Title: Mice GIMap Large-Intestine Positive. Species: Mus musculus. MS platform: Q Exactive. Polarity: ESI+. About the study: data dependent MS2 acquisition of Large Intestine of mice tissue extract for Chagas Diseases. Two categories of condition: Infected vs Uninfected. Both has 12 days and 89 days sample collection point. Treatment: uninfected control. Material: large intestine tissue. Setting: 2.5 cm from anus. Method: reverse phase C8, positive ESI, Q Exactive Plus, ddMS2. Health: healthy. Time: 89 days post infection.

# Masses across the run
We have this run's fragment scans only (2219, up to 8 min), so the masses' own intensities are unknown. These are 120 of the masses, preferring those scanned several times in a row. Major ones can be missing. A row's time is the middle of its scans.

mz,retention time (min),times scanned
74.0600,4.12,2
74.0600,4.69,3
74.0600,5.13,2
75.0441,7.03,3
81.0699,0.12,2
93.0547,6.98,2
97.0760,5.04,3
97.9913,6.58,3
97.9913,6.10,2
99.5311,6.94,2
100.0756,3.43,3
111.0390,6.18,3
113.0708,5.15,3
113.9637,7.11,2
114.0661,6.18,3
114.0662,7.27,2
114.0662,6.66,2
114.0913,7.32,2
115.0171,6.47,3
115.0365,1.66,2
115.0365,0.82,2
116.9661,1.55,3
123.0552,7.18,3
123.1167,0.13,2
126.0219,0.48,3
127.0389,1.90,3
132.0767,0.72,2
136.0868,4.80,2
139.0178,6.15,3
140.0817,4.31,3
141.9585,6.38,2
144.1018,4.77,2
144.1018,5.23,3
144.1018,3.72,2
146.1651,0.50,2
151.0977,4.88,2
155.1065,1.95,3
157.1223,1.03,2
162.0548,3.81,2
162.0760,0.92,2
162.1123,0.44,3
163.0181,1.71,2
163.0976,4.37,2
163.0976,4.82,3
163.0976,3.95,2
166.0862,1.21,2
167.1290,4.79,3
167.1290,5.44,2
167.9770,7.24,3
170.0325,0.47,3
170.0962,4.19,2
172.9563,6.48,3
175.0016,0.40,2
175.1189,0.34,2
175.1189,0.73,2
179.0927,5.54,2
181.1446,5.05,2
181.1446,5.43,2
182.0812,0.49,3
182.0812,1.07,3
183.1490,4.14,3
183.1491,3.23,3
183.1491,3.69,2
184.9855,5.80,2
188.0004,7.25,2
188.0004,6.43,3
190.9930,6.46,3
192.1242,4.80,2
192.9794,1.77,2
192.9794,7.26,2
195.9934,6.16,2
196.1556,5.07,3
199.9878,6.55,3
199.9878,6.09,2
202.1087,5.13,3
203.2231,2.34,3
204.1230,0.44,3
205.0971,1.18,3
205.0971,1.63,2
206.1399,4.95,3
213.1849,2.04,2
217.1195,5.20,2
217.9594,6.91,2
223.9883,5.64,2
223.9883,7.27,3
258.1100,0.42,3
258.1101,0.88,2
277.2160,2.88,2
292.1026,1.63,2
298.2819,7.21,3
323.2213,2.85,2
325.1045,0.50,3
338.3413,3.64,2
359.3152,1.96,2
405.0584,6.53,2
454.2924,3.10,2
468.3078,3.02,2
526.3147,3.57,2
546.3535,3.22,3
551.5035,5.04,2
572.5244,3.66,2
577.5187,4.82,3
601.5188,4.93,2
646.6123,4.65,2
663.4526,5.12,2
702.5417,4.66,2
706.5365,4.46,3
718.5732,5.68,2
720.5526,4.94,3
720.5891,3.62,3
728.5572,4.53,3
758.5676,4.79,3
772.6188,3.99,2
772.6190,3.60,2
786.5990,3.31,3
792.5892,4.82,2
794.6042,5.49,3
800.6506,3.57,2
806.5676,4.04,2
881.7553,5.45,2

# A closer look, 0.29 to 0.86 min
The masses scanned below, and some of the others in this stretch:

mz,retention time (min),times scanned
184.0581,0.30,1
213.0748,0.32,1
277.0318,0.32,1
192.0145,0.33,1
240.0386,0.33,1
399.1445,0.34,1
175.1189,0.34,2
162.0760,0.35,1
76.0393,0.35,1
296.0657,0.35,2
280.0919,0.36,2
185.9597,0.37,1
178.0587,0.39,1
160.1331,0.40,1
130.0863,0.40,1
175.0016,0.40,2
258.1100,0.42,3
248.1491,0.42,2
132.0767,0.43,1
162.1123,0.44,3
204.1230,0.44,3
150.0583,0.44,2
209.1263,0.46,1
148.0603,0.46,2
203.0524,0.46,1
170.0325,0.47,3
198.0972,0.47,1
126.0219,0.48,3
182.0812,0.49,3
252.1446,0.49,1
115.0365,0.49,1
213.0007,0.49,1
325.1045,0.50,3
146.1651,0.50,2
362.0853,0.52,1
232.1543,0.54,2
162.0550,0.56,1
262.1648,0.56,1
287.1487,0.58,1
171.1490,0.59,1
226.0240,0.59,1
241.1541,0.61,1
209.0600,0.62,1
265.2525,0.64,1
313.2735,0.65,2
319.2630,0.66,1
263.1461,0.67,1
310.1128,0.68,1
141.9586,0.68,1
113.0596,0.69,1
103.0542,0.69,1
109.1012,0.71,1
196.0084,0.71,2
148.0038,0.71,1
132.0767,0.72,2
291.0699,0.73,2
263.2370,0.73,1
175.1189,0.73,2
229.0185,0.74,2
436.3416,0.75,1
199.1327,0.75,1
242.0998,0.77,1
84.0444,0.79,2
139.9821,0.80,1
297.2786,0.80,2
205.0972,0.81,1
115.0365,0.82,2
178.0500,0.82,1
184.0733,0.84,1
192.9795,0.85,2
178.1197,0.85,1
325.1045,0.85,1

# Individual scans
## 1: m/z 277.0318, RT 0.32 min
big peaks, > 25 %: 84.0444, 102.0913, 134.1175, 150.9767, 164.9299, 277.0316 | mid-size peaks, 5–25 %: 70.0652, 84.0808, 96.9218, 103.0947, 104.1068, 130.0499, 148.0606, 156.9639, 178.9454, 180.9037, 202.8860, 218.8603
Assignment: Reads as inorganic or metal-containing ion. Estimated probability 0.80.

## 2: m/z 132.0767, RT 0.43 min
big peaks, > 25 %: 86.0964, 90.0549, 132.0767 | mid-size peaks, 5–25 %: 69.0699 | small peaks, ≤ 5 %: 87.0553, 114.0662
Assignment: [M+H]+ of C4H9N3O2: Creatine, CN(CC(=O)O)C(=N)N. Estimated probability 0.96.
Candidates for C4H9N3O2 [M+H]+, with the chance of each: Creatine, CN(CC(=O)O)C(=N)N (0.96) | none of these (0.04)
Fragment ions: m/z 87.0553 C3H7N2O+ (loss of CH3NO) | m/z 90.0549 C3H8NO2+ (loss of CH2N2) | m/z 132.0767 C4H10N3O2+ precursor

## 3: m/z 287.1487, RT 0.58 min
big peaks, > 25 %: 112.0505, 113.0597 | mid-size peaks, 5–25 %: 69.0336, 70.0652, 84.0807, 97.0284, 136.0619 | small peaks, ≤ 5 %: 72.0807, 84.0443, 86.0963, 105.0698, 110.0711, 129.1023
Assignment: By mass alone: 136.0619 C5H6N5+, 113.0597 C6H9O2+, 112.0505 C4H6N3O+, 97.0284 C5H5O2+, 84.0807 C5H10N+, 70.0652 C4H8N+, 69.0336 C4H5O+.

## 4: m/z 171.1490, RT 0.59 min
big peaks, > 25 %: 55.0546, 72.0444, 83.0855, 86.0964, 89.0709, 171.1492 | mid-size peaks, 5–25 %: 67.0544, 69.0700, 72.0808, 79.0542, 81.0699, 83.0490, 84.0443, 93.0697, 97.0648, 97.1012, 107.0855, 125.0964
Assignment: Likely formula C9H18N2O ([M+H]+, ion C9H19N2O+). Estimated probability 0.87.
Candidates for C9H18N2O [M+H]+, with the chance of each: 3-Cyclohexyl-1,1-dimethylurea, CN(C)C(=O)NC1CCCCC1 (0.22) | none of these (0.78)
Fragment ions: m/z 55.0546 C4H7+ | m/z 67.0544 C5H7+ | m/z 69.0700 C5H9+ | m/z 72.0444 C3H6NO+ (loss of C6H13N) | m/z 72.0808 C4H10N+ (loss of C5H9NO) | m/z 79.0542 C6H7+ | m/z 81.0699 C6H9+ (loss of C3H10N2O) | m/z 83.0490 C5H7O+ (loss of C4H12N2) | m/z 83.0855 C6H11+ (loss of C3H8N2O) | m/z 84.0443 C4H6NO+ (loss of C5H13N) | m/z 86.0964 C5H12N+ (loss of C4H7NO) | m/z 89.0709 C3H9N2O+ (loss of C6H10) | m/z 93.0697 C7H9+ | m/z 97.0648 C6H9O+ (loss of C3H10N2) | m/z 97.1012 C7H13+ (loss of C2H6N2O) | m/z 107.0855 C8H11+ | m/z 125.0964 C8H13O+ (loss of CH6N2) | m/z 171.1492 C9H19N2O+ precursor

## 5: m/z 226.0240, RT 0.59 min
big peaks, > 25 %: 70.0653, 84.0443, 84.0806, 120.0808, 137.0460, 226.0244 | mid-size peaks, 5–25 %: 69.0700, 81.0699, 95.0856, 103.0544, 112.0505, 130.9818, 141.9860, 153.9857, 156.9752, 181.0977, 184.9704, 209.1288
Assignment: By mass alone: 137.0460 C5H5N4O+, 112.0505 C4H6N3O+.

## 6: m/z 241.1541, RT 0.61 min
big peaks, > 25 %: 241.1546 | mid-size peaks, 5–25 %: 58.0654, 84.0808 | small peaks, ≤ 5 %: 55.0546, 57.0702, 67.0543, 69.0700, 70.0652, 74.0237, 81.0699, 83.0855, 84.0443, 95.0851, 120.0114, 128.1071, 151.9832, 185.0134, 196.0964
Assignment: Best ion formula, uncertain: C12H21N2O3+. Estimated probability 0.54.
Fragment ions: m/z 55.0546 C4H7+ | m/z 57.0702 C4H9+ | m/z 58.0654 C3H8N+ | m/z 67.0543 C5H7+ | m/z 69.0700 C5H9+ | m/z 70.0652 C4H8N+ | m/z 74.0237 C2H4NO2+ | m/z 81.0699 C6H9+ | m/z 83.0855 C6H11+ | m/z 84.0443 C4H6NO+ | m/z 84.0808 C5H10N+ | m/z 95.0851 C7H11+ | m/z 128.1071 C7H14NO+ | m/z 196.0964 C10H14NO3+ (loss of C2H7N) | m/z 241.1546 C12H21N2O3+ precursor

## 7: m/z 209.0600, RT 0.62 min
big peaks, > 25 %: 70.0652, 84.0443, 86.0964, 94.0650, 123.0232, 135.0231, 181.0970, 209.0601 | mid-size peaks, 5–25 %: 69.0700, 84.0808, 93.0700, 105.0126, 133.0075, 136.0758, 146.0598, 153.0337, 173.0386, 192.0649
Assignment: Precursor loses 2 H2O to 173.0386. By mass alone: 136.0758 C8H10NO+, 94.0650 C6H8N+, 86.0964 C5H12N+, 84.0808 C5H10N+, 84.0443 C4H6NO+, 70.0652 C4H8N+, 69.0700 C5H9+.

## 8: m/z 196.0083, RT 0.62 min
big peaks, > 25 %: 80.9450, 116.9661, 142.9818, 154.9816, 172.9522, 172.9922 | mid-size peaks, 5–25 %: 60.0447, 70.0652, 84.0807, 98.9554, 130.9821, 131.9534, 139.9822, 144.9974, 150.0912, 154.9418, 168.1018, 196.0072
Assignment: Reads as inorganic or metal-containing ion. Estimated probability 0.80.

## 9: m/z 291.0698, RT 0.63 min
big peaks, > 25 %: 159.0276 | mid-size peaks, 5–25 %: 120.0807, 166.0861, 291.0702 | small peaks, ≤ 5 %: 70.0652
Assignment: Likely Inosine, O=c1nc[nH]c2c1ncn2C1OC(CO)C(O)C1O (C10H12N4O5, [M+Na]+). Estimated probability 0.84.
Candidates for C10H12N4O5 [M+Na]+, with the chance of each: Inosine, O=c1nc[nH]c2c1ncn2C1OC(CO)C(O)C1O (0.84) | none of these (0.16)
Fragment ions: m/z 120.0807 C8H10N+ | m/z 159.0276 C5H4N4NaO+ | m/z 166.0861 C9H12NO2+ | m/z 291.0702 C10H12N4NaO5+ precursor

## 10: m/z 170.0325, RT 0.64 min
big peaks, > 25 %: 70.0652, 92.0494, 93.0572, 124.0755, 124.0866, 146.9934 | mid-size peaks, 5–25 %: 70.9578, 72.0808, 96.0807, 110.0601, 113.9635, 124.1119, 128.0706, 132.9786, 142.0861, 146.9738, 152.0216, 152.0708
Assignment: This mass peaks at the same time as that of scan 2, and together they fit one molecule, C4H9N3O2, as [M+H]+ there and [M+K]+ here. The ion is then C4H9KN3O2+.

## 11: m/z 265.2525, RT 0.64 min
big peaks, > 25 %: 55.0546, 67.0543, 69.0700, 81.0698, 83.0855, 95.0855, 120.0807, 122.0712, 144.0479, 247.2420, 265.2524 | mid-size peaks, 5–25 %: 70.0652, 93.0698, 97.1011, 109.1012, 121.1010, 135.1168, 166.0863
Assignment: Precursor loses H2O to 247.2420. By mass alone: 135.1168 C10H15+, 121.1010 C9H13+, 109.1012 C8H13+, 97.1011 C7H13+, 95.0855 C7H11+, 93.0698 C7H9+, 83.0855 C6H11+, 81.0698 C6H9+, 69.0700 C5H9+, 67.0543 C5H7+, 55.0546 C4H7+.

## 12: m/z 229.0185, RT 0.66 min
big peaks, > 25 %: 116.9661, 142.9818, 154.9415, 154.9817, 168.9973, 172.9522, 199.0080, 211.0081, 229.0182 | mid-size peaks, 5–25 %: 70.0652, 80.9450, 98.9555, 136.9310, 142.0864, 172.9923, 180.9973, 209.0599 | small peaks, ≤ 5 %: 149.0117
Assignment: Precursor loses H2O to 211.0081, CH2O to 199.0080, C2H4O2 to 168.9973.

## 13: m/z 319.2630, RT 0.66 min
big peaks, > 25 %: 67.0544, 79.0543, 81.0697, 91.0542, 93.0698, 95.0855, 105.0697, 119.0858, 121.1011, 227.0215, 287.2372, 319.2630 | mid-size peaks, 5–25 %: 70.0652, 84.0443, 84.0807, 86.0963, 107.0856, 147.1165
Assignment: Precursor loses CH4O to 287.2372. By mass alone: 147.1165 C11H15+, 121.1011 C9H13+, 119.0858 C9H11+, 107.0856 C8H11+, 105.0697 C8H9+, 95.0855 C7H11+, 93.0698 C7H9+, 91.0542 C7H7+, 86.0963 C5H12N+, 84.0807 C5H10N+, 84.0443 C4H6NO+, 81.0697 C6H9+, 79.0543 C6H7+, 70.0652 C4H8N+, 67.0544 C5H7+.

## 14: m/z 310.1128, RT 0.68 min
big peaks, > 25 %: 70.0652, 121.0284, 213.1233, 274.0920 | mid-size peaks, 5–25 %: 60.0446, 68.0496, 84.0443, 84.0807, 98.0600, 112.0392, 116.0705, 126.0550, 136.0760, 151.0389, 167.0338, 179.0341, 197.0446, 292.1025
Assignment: Likely N-acetylneuraminate, CC(=O)NC1C(O)CC(O)(C(=O)O)OC1C(O)C(O)CO or a close isomer (C11H19NO9, [M+H]+). Estimated probability 0.87. Likely class: Organooxygen compounds.
Candidates for C11H19NO9 [M+H]+, with the chance of each: N-acetylneuraminate, CC(=O)NC1C(O)CC(O)(C(=O)O)OC1C(O)C(O)CO (0.47) | Aceneuramic acid, CC(=O)NC(C(O)CC(=O)C(=O)O)C(O)C(O)C(O)CO (0.09) | CC(=O)NC(C(O)C(O)CO)C1OC(O)(C(=O)O)CC1O (0.05) | none of these (0.39)
Fragment ions: m/z 60.0446 C2H6NO+ | m/z 68.0496 C4H6N+ | m/z 70.0652 C4H8N+ | m/z 84.0443 C4H6NO+ | m/z 84.0807 C5H10N+ | m/z 98.0600 C5H8NO+ | m/z 112.0392 C5H6NO2+ | m/z 116.0705 C5H10NO2+ | m/z 121.0284 C7H5O2+ | m/z 126.0550 C6H8NO2+ | m/z 136.0760 C8H10NO+ | m/z 151.0389 C8H7O3+ | m/z 167.0338 C8H7O4+ | m/z 179.0341 C9H7O4+ | m/z 197.0446 C9H9O5+ | m/z 274.0920 C11H16NO7+ (loss of 2 H2O) | m/z 292.1025 C11H18NO8+ (loss of H2O)

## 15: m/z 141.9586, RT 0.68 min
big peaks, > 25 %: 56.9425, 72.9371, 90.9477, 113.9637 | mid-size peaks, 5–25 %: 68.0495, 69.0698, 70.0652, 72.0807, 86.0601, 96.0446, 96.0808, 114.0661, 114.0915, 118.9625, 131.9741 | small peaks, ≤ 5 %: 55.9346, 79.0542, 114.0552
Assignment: Reads as inorganic or metal-containing ion. Estimated probability 0.80.

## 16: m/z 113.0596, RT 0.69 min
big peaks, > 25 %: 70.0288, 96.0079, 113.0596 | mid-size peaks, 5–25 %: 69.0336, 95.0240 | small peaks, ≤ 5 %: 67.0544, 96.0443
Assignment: Likely formula C6H8O2 ([M+H]+, ion C6H9O2+).

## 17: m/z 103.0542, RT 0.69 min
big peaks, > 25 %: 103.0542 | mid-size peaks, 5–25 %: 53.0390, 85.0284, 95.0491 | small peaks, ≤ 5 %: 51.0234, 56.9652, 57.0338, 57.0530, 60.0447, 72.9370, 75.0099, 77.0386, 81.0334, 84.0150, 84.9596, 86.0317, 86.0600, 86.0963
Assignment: The ion is C8H7+. A better scan would help confirm this.

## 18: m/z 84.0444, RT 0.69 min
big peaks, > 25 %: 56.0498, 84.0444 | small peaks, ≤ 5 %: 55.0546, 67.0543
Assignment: Likely formula C4H5NO ([M+H]+, ion C4H6NO+). Estimated probability 0.80.
Fragment ions: m/z 56.0498 C3H6N+ (loss of CO) | m/z 84.0444 C4H6NO+ precursor

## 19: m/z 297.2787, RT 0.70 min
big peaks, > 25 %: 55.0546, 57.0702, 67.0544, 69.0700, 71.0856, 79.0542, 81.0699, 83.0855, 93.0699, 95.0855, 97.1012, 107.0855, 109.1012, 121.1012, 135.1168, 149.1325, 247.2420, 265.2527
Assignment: Precursor loses CH4O to 265.2527. By mass alone: 109.1012 C8H13+, 97.1012 C7H13+, 95.0855 C7H11+, 93.0699 C7H9+, 83.0855 C6H11+, 81.0699 C6H9+, 79.0542 C6H7+, 71.0856 C5H11+, 69.0700 C5H9+, 67.0544 C5H7+, 57.0702 C4H9+, 55.0546 C4H7+.

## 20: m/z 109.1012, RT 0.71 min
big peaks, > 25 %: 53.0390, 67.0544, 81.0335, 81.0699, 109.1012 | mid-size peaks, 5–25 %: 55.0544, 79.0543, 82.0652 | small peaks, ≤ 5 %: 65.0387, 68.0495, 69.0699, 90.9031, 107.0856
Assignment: The ion is C8H13+. May be an in-source fragment. Estimated probability 1.00.
Fragment ions: m/z 53.0390 C4H5+ (loss of C4H8) | m/z 55.0544 C4H7+ (loss of C4H6) | m/z 67.0544 C5H7+ (loss of C3H6) | m/z 79.0543 C6H7+ (loss of C2H6) | m/z 81.0699 C6H9+ (loss of C2H4) | m/z 109.1012 C8H13+ precursor

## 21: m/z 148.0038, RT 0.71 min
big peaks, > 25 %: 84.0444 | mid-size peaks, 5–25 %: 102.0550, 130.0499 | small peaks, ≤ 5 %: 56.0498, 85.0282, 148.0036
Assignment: The ion is C2H7NNaO3S+. Another ion of the same compound would help confirm this. Much of the strong signal is not assigned to this ion.

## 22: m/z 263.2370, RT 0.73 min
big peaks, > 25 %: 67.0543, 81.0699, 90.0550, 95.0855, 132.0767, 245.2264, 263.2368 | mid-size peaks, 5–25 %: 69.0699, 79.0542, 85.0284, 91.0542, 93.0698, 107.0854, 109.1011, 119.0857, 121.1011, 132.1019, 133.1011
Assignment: The ion is C18H31O+. Estimated probability 1.00.
Fragment ions: m/z 67.0543 C5H7+ | m/z 69.0699 C5H9+ | m/z 79.0542 C6H7+ | m/z 81.0699 C6H9+ | m/z 91.0542 C7H7+ | m/z 93.0698 C7H9+ | m/z 95.0855 C7H11+ | m/z 107.0854 C8H11+ | m/z 109.1011 C8H13+ | m/z 119.0857 C9H11+ | m/z 121.1011 C9H13+ | m/z 133.1011 C10H13+ | m/z 245.2264 C18H29+ (loss of H2O) | m/z 263.2368 C18H31O+ precursor

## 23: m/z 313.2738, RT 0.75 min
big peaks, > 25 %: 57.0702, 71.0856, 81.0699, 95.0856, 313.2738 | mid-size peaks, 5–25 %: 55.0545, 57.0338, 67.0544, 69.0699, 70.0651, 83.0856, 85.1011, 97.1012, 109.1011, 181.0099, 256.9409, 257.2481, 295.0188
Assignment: By mass alone: 109.1011 C8H13+, 97.1012 C7H13+, 95.0856 C7H11+, 85.1011 C6H13+, 83.0856 C6H11+, 81.0699 C6H9+, 71.0856 C5H11+, 70.0651 C4H8N+, 69.0699 C5H9+, 67.0544 C5H7+, 57.0702 C4H9+, 57.0338 C3H5O+, 55.0545 C4H7+.

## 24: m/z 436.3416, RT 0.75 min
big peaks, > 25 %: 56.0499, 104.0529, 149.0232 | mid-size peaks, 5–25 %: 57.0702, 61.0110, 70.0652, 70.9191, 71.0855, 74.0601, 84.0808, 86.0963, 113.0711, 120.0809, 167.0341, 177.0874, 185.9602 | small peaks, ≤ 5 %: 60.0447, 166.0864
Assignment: Best ion formula, uncertain: C26H46NO4+. Estimated probability 0.90.
Fragment ions: m/z 57.0702 C4H9+ | m/z 71.0855 C5H11+ | m/z 149.0232 C8H5O3+ | m/z 166.0864 C9H12NO2+ | m/z 167.0341 C8H7O4+

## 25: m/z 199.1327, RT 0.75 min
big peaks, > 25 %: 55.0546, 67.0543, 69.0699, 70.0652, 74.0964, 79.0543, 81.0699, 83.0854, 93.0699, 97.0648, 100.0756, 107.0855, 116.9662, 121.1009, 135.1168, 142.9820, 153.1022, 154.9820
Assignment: Precursor loses CH2O2 + H2O to 135.1168. By mass alone: 153.1022 C8H13N2O+, 135.1168 C10H15+, 121.1009 C9H13+, 107.0855 C8H11+, 97.0648 C6H9O+, 93.0699 C7H9+, 83.0854 C6H11+, 81.0699 C6H9+, 79.0543 C6H7+, 74.0964 C4H12N+, 69.0699 C5H9+, 67.0543 C5H7+, 55.0546 C4H7+.

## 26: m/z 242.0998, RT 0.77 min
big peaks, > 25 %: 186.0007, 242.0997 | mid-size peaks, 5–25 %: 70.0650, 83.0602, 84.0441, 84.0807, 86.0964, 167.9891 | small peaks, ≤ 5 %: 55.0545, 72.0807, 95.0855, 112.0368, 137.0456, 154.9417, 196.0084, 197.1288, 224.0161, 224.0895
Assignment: Likely formula C9H17NO5 ([M+Na]+, ion C9H17NNaO5+).

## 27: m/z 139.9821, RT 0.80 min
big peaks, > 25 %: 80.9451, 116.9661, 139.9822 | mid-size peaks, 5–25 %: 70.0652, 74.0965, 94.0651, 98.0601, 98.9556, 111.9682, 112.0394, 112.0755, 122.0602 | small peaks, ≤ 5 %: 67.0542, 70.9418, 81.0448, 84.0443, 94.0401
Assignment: Reads as inorganic or metal-containing ion. Estimated probability 0.80.

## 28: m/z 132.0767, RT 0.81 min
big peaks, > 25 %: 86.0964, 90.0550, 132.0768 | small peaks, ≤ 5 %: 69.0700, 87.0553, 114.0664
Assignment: Likely Creatine, CN(CC(=O)O)C(=N)N (C4H9N3O2, [M+H]+). Estimated probability 0.88.
Candidates for C4H9N3O2 [M+H]+, with the chance of each: Creatine, CN(CC(=O)O)C(=N)N (0.88) | none of these (0.12)
Fragment ions: m/z 87.0553 C3H7N2O+ (loss of CH3NO) | m/z 90.0550 C3H8NO2+ (loss of CH2N2) | m/z 132.0768 C4H10N3O2+ precursor

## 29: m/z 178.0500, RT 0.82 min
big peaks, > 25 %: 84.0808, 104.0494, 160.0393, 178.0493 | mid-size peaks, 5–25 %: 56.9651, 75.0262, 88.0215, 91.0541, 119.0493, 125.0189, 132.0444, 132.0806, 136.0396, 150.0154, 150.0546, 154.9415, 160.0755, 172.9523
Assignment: The ion is C9H8NO3+.

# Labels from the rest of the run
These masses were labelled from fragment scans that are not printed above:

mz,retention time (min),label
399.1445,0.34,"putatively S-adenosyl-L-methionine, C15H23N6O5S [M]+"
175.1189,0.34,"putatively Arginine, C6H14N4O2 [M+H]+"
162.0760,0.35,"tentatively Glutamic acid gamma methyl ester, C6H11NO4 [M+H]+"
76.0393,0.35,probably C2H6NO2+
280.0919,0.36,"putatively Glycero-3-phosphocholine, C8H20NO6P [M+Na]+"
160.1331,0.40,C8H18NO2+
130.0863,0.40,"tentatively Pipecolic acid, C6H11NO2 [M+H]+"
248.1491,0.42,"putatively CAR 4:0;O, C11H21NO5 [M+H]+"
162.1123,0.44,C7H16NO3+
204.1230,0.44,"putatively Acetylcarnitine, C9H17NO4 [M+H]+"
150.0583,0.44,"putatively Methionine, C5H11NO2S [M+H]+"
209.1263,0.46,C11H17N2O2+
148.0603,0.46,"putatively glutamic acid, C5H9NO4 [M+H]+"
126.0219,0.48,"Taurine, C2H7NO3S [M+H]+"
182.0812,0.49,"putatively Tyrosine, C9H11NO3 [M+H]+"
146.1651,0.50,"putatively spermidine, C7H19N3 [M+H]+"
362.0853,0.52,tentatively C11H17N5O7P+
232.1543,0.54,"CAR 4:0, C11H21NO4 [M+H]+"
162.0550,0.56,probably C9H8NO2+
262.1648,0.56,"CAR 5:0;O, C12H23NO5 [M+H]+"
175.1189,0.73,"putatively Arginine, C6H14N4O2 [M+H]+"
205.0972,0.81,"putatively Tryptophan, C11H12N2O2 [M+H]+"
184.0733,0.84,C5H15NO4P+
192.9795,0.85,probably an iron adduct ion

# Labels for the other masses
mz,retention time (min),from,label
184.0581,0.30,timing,probably [M+Na]+ of the molecule that gives 162.0760 (tentatively Glutamic acid gamma methyl ester)
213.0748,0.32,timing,probably [M+K]+ of the molecule that gives 175.1189 (putatively Arginine)
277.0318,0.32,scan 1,probably an inorganic or metal-containing ion
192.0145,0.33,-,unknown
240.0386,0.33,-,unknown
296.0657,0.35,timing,probably [M+K]+ of the molecule that gives 280.0919 (putatively Glycero-3-phosphocholine)
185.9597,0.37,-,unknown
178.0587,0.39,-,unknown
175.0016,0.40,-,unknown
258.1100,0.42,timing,probably [M+H]+ of the molecule that gives 280.0919 (putatively Glycero-3-phosphocholine)
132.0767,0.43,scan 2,"Creatine, C4H9N3O2 [M+H]+"
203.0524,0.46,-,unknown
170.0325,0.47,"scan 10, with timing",probably [M+K]+ of the molecule that gives 132.0767 (Creatine)
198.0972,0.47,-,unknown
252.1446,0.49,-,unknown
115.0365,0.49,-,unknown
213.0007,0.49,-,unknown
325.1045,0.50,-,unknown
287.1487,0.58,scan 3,unknown
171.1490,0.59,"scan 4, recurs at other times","probably C9H18N2O [M+H]+ (perhaps background, or a peak's tail)"
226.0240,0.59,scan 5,unknown
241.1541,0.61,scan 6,tentatively C12H21N2O3+
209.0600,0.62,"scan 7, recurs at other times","unknown (perhaps background, or a peak's tail)"
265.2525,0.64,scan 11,unknown
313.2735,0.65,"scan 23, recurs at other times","unknown (perhaps background, or a peak's tail)"
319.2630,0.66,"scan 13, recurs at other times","unknown (perhaps background, or a peak's tail)"
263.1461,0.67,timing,probably [2M+H]+ of the molecule that gives 132.0767 (likely Creatine)
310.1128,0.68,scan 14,"likely N-acetylneuraminate or an isomer, C11H19NO9 [M+H]+"
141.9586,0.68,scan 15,probably an inorganic or metal-containing ion
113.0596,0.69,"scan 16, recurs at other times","probably C6H8O2 [M+H]+ (perhaps background, or a peak's tail)"
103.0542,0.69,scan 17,probably C8H7+
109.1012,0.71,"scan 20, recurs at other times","C8H13+ (perhaps background, or a peak's tail)"
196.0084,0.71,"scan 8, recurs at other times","probably an inorganic or metal-containing ion (perhaps background, or a peak's tail)"
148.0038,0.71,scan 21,probably C2H7NNaO3S+ (the spectrum may be mixed)
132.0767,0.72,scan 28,"likely Creatine, C4H9N3O2 [M+H]+"
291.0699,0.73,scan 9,"likely Inosine, C10H12N4O5 [M+Na]+"
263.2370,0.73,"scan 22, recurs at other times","C18H31O+ (perhaps background, or a peak's tail)"
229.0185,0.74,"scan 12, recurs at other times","unknown (perhaps background, or a peak's tail)"
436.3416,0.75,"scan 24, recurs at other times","tentatively C26H46NO4+ (perhaps background, or a peak's tail)"
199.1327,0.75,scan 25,unknown
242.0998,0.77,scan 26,probably C9H17NO5 [M+Na]+
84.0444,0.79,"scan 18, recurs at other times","probably C4H5NO [M+H]+ (perhaps background, or a peak's tail)"
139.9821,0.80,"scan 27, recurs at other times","probably an inorganic or metal-containing ion (perhaps background, or a peak's tail)"
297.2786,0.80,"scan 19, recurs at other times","unknown (perhaps background, or a peak's tail)"
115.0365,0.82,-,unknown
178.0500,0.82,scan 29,probably C9H8NO3+
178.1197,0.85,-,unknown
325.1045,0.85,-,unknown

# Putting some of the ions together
- At 0.34 min, 2 masses probably come from one molecule, putatively Arginine (C6H14N4O2): 175.1189 [M+H]+ and 213.0748 [M+K]+.
- At 0.35 min, 2 masses probably come from one molecule, tentatively Glutamic acid gamma methyl ester (C6H11NO4): 162.0760 [M+H]+ and 184.0581 [M+Na]+.
- At 0.36 min, 3 masses probably come from one molecule, putatively Glycero-3-phosphocholine (C8H20NO6P): 280.0919 [M+Na]+, 258.1100 [M+H]+ and 296.0657 [M+K]+.
- At 0.43 min, 2 masses probably come from one molecule, Creatine (C4H9N3O2): 132.0767 [M+H]+ and 170.0325 [M+K]+.
- At 0.72 min, 2 masses probably come from one molecule, likely Creatine (C4H9N3O2): 132.0767 [M+H]+ and 263.1461 [2M+H]+.